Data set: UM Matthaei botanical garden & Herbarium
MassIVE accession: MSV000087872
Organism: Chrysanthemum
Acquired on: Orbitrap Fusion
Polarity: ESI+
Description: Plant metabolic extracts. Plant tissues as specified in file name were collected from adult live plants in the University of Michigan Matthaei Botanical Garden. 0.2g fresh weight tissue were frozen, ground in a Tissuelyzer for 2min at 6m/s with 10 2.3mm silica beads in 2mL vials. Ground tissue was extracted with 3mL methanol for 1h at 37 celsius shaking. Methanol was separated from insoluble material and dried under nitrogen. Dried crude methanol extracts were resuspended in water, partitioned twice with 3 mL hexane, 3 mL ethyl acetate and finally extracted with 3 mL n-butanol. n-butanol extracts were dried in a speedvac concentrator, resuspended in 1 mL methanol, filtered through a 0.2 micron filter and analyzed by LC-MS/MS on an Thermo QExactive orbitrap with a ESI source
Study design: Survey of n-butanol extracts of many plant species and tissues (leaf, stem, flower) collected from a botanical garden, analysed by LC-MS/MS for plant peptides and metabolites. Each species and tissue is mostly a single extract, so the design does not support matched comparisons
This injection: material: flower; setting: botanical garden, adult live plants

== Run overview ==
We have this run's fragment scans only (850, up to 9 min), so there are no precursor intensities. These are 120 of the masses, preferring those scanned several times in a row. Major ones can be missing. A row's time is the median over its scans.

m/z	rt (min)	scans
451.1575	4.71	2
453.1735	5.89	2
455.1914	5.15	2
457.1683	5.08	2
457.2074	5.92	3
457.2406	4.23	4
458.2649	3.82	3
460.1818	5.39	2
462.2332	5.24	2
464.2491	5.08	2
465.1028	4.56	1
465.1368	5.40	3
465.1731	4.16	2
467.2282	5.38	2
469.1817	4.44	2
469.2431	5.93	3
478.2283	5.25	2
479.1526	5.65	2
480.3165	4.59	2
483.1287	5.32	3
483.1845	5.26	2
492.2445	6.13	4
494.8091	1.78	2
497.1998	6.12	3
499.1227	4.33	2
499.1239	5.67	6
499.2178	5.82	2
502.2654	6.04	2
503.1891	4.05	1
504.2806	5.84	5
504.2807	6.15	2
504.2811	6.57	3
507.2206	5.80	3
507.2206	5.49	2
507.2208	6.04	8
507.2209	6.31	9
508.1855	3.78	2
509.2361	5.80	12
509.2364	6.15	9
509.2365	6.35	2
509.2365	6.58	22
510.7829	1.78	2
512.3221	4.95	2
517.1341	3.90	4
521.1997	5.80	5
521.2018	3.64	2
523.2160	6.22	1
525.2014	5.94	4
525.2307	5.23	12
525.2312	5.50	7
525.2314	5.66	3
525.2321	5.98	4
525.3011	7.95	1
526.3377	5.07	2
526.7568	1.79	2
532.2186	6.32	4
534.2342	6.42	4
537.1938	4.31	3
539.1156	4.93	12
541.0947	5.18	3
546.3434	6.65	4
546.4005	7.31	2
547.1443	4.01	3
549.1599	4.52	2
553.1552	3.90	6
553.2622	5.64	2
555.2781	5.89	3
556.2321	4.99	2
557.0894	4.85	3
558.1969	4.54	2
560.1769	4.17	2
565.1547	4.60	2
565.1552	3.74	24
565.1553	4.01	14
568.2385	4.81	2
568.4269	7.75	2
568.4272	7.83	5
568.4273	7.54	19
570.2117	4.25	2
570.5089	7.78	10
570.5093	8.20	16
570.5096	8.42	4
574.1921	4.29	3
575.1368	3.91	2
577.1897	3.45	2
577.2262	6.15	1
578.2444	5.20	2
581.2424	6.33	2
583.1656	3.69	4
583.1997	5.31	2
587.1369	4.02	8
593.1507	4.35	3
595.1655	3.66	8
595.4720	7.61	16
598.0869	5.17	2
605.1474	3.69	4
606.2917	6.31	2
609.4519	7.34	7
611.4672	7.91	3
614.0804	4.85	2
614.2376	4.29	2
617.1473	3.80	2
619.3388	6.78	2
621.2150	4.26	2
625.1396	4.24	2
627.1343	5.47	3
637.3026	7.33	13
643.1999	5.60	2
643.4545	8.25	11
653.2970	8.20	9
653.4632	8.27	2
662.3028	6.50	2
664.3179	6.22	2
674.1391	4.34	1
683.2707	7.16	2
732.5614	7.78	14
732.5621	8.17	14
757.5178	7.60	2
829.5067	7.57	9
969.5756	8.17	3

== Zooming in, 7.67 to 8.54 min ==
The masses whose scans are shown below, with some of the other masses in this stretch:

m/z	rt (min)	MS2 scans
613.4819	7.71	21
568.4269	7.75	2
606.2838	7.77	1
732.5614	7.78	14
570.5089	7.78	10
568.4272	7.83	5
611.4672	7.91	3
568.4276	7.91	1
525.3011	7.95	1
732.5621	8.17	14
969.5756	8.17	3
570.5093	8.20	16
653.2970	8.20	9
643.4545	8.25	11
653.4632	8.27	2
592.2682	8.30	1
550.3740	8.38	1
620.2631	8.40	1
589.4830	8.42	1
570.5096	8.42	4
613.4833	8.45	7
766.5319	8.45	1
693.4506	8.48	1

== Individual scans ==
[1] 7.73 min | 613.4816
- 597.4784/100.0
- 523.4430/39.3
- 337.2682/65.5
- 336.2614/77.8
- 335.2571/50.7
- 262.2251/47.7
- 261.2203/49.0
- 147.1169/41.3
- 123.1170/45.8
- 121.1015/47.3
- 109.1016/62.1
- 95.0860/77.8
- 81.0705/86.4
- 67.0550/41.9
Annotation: The ion is C39H65O5+.

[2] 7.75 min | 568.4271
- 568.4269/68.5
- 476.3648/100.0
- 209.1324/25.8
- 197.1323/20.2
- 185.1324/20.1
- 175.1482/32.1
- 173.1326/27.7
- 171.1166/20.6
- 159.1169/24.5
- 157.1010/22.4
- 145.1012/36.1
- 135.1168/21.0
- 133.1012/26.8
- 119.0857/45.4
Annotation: By mass alone: 173.1326 C13H17+, 159.1169 C12H15+, 145.1012 C11H13+, 133.1012 C10H13+, 119.0857 C9H11+. Formula candidates: C36H59NO2P+ 0.12.

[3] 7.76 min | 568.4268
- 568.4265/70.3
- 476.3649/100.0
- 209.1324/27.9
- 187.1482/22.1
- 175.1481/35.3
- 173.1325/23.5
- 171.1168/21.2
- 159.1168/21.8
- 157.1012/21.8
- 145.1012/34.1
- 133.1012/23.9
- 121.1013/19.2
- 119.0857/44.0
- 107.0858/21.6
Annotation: By mass alone: 173.1325 C13H17+, 159.1168 C12H15+, 145.1012 C11H13+, 133.1012 C10H13+, 119.0857 C9H11+. Formula candidates: C38H54N3O+ 0.11.

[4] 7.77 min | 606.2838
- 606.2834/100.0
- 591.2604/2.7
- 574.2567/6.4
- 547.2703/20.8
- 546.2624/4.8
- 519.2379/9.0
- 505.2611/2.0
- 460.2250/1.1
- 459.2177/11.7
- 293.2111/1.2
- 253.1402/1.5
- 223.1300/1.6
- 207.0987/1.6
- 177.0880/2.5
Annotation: Mass differences fit CH4O to 574.2567, C2H4O2 to 546.2624.

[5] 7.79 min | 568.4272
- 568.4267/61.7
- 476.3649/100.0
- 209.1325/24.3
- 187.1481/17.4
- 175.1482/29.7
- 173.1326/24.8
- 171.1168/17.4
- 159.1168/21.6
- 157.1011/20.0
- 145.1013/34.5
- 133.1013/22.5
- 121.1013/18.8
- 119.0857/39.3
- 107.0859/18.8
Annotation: By mass alone: 173.1326 C13H17+, 159.1168 C12H15+, 145.1013 C11H13+, 133.1013 C10H13+, 119.0857 C9H11+. Formula candidates: C36H59NO2P+ 0.13.

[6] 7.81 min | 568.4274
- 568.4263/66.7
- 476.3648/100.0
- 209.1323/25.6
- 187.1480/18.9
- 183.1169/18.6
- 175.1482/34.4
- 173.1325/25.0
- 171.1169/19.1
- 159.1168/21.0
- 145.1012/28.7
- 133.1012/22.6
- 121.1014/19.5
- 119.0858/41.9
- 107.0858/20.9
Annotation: By mass alone: 173.1325 C13H17+, 159.1168 C12H15+, 145.1012 C11H13+, 133.1012 C10H13+, 119.0858 C9H11+. Formula candidates: C36H59NO2P+ 0.14.

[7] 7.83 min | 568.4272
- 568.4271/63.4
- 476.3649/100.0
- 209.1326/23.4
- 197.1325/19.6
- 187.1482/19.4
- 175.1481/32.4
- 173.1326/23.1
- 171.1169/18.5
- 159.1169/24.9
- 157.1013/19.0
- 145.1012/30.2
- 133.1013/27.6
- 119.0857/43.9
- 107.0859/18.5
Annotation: By mass alone: 173.1326 C13H17+, 159.1169 C12H15+, 145.1012 C11H13+, 133.1013 C10H13+, 119.0857 C9H11+. Formula candidates: C36H59NO2P+ 0.13.

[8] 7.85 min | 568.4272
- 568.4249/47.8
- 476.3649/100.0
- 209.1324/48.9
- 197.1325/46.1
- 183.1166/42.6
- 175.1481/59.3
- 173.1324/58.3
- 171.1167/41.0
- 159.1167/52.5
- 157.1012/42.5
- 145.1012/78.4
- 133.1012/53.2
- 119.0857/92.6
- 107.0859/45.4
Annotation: By mass alone: 173.1324 C13H17+, 159.1167 C12H15+, 145.1012 C11H13+, 133.1012 C10H13+, 119.0857 C9H11+. Formula candidates: C36H59NO2P+ 0.13.

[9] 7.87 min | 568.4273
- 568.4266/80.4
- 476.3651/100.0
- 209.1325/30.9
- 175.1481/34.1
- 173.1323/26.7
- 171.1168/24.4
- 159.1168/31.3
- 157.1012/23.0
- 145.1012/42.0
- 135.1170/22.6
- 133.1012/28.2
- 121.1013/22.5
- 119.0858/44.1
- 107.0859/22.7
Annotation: By mass alone: 173.1323 C13H17+, 159.1168 C12H15+, 145.1012 C11H13+, 133.1012 C10H13+, 119.0858 C9H11+. Formula candidates: C36H59NO2P+ 0.14.

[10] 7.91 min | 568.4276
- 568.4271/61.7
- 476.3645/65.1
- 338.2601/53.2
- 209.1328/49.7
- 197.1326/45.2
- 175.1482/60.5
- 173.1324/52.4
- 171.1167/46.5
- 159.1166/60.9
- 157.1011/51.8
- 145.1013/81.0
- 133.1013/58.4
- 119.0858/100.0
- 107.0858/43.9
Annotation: By mass alone: 173.1324 C13H17+, 159.1166 C12H15+, 145.1013 C11H13+, 133.1013 C10H13+, 119.0858 C9H11+. Formula candidates: C36H59NO2P+ 0.14.

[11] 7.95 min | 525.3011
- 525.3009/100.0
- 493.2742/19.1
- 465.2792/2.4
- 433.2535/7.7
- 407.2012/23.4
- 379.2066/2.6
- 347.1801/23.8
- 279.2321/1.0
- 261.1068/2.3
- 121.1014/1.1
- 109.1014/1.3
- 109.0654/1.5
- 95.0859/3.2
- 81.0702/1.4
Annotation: Mass differences fit CH4O to 493.2742, C2H4O2 to 465.2792. By mass alone: 109.1014 C8H13+, 109.0654 C7H9O+, 95.0859 C7H11+, 81.0702 C6H9+. Formula candidates: C35H41O4+ 0.28.

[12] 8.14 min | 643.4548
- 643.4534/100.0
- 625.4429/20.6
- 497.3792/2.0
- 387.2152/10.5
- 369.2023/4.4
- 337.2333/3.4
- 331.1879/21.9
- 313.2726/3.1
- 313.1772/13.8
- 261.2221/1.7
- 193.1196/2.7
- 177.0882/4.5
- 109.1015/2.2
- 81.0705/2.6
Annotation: Mass differences fit H2O to 625.4429. Tentative composition C37H64NaO7+.

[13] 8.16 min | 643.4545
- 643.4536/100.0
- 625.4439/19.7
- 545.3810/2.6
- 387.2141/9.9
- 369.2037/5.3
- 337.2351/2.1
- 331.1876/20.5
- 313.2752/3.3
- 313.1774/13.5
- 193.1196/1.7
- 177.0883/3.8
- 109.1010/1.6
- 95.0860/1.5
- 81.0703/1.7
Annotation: Mass differences fit H2O to 625.4439. Tentative composition C37H64NaO7+.

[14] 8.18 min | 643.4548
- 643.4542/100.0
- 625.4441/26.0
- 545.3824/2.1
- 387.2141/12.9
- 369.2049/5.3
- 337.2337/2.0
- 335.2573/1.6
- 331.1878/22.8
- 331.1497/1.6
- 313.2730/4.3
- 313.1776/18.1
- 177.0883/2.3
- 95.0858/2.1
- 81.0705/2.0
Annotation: Mass differences fit H2O to 625.4441. Tentative composition C37H64NaO7+.

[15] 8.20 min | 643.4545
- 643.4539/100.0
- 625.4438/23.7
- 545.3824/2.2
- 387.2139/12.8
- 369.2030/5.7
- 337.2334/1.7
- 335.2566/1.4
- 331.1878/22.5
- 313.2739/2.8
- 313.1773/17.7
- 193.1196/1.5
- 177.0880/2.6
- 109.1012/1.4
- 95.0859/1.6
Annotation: Mass differences fit H2O to 625.4438. Tentative composition C37H64NaO7+.

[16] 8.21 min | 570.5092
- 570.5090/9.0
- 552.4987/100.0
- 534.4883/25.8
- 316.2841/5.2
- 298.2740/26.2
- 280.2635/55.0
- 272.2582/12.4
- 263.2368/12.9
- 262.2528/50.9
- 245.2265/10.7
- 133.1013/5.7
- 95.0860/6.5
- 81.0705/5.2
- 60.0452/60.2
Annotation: The ion is C34H68NO5+.

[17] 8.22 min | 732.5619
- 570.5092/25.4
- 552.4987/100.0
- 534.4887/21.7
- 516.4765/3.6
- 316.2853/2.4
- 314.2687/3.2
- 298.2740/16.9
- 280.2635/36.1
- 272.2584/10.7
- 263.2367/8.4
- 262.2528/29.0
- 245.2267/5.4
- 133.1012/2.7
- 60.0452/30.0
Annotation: C40H78NO10+; most likely C40H77NO10 as [M+H]+. No structure assigned. Likely class: Sphingolipids.

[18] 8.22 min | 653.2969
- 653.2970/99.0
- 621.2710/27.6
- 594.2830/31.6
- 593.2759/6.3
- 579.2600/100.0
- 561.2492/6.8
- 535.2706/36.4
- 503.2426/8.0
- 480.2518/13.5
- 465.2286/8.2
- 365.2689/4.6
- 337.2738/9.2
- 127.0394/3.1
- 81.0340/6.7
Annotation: C37H41N4O7+; most likely C37H40N4O7 as [M+H]+. No structure assigned. Likely class: Tetrapyrroles and derivatives.

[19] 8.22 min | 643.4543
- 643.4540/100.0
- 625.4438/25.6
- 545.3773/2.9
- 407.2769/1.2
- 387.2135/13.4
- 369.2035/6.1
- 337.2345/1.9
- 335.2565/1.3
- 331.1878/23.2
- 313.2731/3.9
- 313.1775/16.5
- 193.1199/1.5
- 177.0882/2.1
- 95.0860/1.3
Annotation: Mass differences fit H2O to 625.4438. Tentative composition C37H64NaO7+.

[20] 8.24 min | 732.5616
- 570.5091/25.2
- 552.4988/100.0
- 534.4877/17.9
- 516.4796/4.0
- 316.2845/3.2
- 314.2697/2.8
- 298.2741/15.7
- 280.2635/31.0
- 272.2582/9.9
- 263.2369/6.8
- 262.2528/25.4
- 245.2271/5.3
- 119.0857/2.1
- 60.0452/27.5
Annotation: C40H78NO10+; most likely C40H77NO10 as [M+H]+. No structure assigned. Likely class: Sphingolipids.

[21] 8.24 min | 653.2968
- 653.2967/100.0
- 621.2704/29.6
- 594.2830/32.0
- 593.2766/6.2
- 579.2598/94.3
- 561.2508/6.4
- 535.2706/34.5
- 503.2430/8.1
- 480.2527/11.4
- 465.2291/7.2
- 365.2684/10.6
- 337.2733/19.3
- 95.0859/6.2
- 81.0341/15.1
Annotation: C37H41N4O7+; most likely C37H40N4O7 as [M+H]+. No structure assigned. Likely class: Tetrapyrroles and derivatives.

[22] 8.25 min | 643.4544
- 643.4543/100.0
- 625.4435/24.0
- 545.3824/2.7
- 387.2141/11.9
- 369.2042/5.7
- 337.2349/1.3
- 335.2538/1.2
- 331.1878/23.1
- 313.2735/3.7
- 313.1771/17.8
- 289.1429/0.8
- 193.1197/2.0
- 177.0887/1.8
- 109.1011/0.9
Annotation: Mass differences fit H2O to 625.4435. Tentative composition C37H64NaO7+.

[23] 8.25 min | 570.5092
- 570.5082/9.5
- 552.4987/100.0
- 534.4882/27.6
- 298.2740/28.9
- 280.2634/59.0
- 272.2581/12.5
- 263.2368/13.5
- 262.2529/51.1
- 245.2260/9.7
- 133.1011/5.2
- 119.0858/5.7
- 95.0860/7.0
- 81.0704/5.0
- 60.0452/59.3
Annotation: The ion is C34H68NO5+.

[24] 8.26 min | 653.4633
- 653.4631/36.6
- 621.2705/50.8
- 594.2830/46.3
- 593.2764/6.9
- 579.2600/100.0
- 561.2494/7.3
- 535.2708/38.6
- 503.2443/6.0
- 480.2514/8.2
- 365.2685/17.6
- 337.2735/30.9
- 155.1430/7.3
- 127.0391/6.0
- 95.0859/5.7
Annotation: By mass alone: 127.0391 C6H7O3+, 95.0859 C7H11+.

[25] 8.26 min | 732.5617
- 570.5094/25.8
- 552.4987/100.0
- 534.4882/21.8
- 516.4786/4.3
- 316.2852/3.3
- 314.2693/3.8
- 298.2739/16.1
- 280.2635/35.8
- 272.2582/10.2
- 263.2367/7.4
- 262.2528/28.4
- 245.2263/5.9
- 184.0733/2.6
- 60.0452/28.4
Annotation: C40H78NO10+; most likely C40H77NO10 as [M+H]+. No structure assigned. Likely class: Sphingolipids.

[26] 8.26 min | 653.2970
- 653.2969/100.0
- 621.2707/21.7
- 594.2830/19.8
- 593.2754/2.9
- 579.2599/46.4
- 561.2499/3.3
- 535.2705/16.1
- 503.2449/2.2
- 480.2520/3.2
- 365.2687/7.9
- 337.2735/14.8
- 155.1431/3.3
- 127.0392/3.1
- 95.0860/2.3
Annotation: C37H41N4O7+; most likely C37H40N4O7 as [M+H]+. No structure assigned. Likely class: Tetrapyrroles and derivatives.

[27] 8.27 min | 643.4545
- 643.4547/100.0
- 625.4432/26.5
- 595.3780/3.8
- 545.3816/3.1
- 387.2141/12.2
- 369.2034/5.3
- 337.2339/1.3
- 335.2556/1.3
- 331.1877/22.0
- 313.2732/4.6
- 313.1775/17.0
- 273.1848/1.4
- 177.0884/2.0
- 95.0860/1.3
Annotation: Mass differences fit H2O to 625.4432. Tentative composition C37H64NaO7+.

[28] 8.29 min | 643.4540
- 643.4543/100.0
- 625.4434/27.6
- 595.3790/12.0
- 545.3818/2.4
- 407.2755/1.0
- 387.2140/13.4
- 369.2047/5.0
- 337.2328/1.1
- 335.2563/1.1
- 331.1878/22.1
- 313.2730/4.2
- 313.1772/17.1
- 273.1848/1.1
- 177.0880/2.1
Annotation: Mass differences fit H2O to 625.4434. Tentative composition C37H64NaO7+.

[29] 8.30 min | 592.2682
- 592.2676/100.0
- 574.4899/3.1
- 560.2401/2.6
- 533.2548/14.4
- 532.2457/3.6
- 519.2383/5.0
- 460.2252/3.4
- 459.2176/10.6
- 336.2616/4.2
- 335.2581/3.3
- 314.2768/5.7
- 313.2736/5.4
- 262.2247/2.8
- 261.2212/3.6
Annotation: Mass differences fit C2H4O2 to 532.2457, C5H8O4 to 460.2252.

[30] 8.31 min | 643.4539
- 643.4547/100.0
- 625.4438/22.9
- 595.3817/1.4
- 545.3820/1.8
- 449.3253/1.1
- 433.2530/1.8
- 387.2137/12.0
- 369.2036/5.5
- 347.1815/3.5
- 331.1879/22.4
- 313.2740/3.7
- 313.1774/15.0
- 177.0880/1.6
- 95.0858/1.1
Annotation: Mass differences fit H2O to 625.4438. Tentative composition C37H64NaO7+.

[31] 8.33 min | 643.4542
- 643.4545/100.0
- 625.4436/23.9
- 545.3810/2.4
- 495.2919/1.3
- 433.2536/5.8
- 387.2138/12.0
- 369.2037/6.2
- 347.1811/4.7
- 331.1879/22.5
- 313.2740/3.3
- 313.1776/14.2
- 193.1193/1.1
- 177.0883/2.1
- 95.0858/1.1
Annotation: Mass differences fit H2O to 625.4436. Tentative composition C37H64NaO7+.

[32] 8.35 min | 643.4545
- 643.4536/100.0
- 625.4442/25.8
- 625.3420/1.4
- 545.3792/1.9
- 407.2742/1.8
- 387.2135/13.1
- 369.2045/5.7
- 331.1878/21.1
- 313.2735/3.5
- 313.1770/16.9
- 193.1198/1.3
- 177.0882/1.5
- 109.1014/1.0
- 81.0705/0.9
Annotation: Mass differences fit H2O to 625.4442. Tentative composition C37H64NaO7+.

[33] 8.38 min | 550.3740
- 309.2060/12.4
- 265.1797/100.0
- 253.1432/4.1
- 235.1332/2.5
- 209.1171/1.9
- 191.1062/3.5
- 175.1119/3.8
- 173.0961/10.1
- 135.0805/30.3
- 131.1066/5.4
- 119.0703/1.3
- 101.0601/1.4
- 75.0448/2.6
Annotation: [M+NH4]+ of C31H48O7; best candidate, uncertain: CCCCOCCOCC(O)COc1ccc(C(C)(C)c2ccc(OCC(O)COCCCC)cc2)cc1. Likely class: Benzene and substituted derivatives.
Candidates for C31H48O7 [M+NH4]+, with the chance of each: CCCCOCCOCC(O)COc1ccc(C(C)(C)c2ccc(OCC(O)COCCCC)cc2)cc1, p=0.65; CC(C)COCCOCC(O)COc1ccc(C(C)(C)c2ccc(OCC(O)COCC(C)C)cc2)cc1 (in silico), p=0.03; none of these, p=0.32

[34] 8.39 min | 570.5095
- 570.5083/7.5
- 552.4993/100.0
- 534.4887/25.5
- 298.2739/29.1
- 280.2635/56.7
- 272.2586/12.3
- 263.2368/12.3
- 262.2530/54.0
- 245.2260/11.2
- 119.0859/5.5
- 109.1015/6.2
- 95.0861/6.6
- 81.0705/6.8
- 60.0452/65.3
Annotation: Mass differences fit H2O to 552.4993, 2 H2O to 534.4887. C34H68NO5+; most likely C34H67NO5 as [M+H]+. No structure assigned.

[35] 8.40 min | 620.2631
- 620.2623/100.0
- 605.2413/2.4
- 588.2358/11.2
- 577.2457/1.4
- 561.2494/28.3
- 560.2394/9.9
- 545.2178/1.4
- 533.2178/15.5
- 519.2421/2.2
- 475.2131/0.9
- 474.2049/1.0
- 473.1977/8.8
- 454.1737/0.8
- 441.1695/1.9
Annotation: Mass differences fit CH4O to 588.2358. Formula candidates: C36H39NNaO7+ 0.09.

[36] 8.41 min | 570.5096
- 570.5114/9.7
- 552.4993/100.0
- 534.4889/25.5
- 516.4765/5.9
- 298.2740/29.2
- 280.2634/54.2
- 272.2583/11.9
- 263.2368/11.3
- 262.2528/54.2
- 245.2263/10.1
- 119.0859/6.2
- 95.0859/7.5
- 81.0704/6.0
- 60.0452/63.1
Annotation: Mass differences fit H2O to 552.4993, 2 H2O to 534.4889. C34H68NO5+; most likely C34H67NO5 as [M+H]+. No structure assigned.

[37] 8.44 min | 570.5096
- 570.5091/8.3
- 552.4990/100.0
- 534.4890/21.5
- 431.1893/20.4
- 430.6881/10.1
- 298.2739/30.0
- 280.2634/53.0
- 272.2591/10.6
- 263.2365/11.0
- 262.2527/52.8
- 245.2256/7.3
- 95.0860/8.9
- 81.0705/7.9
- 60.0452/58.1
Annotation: Mass differences fit H2O to 552.4990, 2 H2O to 534.4890. C34H68NO5+; most likely C34H67NO5 as [M+H]+. No structure assigned.

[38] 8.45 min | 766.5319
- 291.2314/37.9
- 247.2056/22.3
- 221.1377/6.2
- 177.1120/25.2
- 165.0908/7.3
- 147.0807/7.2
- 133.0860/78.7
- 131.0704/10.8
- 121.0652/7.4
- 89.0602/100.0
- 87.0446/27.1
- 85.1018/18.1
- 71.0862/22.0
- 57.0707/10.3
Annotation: Tentatively CCCCCCCCCc1ccc(OCCOCCOCCOCCOCCOCCOCCOCCOCCOCCOCCOCCO)cc1 or a related isomer (C39H72O13, [M+NH4]+).
Candidates for C39H72O13 [M+NH4]+, with the chance of each: CCCCCCCCCc1ccc(OCCOCCOCCOCCOCCOCCOCCOCCOCCOCCOCCOCCO)cc1, p=0.33; CCCCCCC(C)(C)c1ccc(OCCOCCOCCOCCOCCOCCOCCOCCOCCOCCOCCOCCO)cc1, p=0.04; none of these, p=0.63

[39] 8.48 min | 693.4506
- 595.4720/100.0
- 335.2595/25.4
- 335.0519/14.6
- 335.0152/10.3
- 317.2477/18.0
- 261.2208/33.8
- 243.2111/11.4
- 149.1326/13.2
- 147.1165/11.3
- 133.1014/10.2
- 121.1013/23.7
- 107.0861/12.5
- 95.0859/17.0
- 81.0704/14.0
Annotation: Mass differences fit H3PO4 to 595.4720. A weak lead: PA 36:6, C39H65O8P, [M+H]+.

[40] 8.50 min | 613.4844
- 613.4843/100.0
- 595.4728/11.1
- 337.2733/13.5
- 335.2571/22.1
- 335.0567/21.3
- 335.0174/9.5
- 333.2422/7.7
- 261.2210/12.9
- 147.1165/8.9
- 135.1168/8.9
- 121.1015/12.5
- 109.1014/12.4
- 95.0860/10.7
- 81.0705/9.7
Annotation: Mass differences fit H2O to 595.4728. C39H65O5+; most likely C39H64O5 as [M+H]+. No structure assigned. Likely class: Glycerolipids.

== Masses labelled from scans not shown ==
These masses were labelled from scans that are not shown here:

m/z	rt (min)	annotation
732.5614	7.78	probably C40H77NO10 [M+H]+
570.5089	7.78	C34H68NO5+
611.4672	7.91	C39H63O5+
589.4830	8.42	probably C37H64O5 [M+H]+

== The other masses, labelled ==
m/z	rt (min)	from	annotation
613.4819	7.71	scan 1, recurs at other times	C39H65O5+ (perhaps background, or a peak's tail)
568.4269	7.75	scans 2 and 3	unknown
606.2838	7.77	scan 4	unknown
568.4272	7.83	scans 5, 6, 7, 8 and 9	unknown
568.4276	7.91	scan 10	unknown
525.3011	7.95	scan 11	unknown
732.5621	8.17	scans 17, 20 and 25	probably C40H77NO10 [M+H]+
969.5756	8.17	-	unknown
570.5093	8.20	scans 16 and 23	C34H68NO5+
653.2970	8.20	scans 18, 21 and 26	probably C37H40N4O7 [M+H]+
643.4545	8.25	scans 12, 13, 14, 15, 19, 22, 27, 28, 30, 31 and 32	tentatively C37H64NaO7+
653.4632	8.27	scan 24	unknown
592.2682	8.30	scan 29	unknown
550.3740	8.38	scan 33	tentatively CCCCOCCOCC(O)COc1ccc(C(C)(C)c2ccc(OCC(O)COCCCC)cc2)cc1, C31H48O7 [M+NH4]+, usually a lab contaminant
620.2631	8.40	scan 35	unknown
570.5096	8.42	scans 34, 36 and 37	probably C34H67NO5 [M+H]+
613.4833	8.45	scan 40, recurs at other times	probably C39H64O5 [M+H]+ (perhaps background, or a peak's tail)
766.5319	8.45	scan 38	tentatively CCCCCCCCCc1ccc(OCCOCCOCCOCCOCCOCCOCCOCCOCCOCCOCCOCCO)cc1 or an isomer, C39H72O13 [M+NH4]+, usually a lab contaminant
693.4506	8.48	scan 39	tentatively PA 36:6, C39H65O8P [M+H]+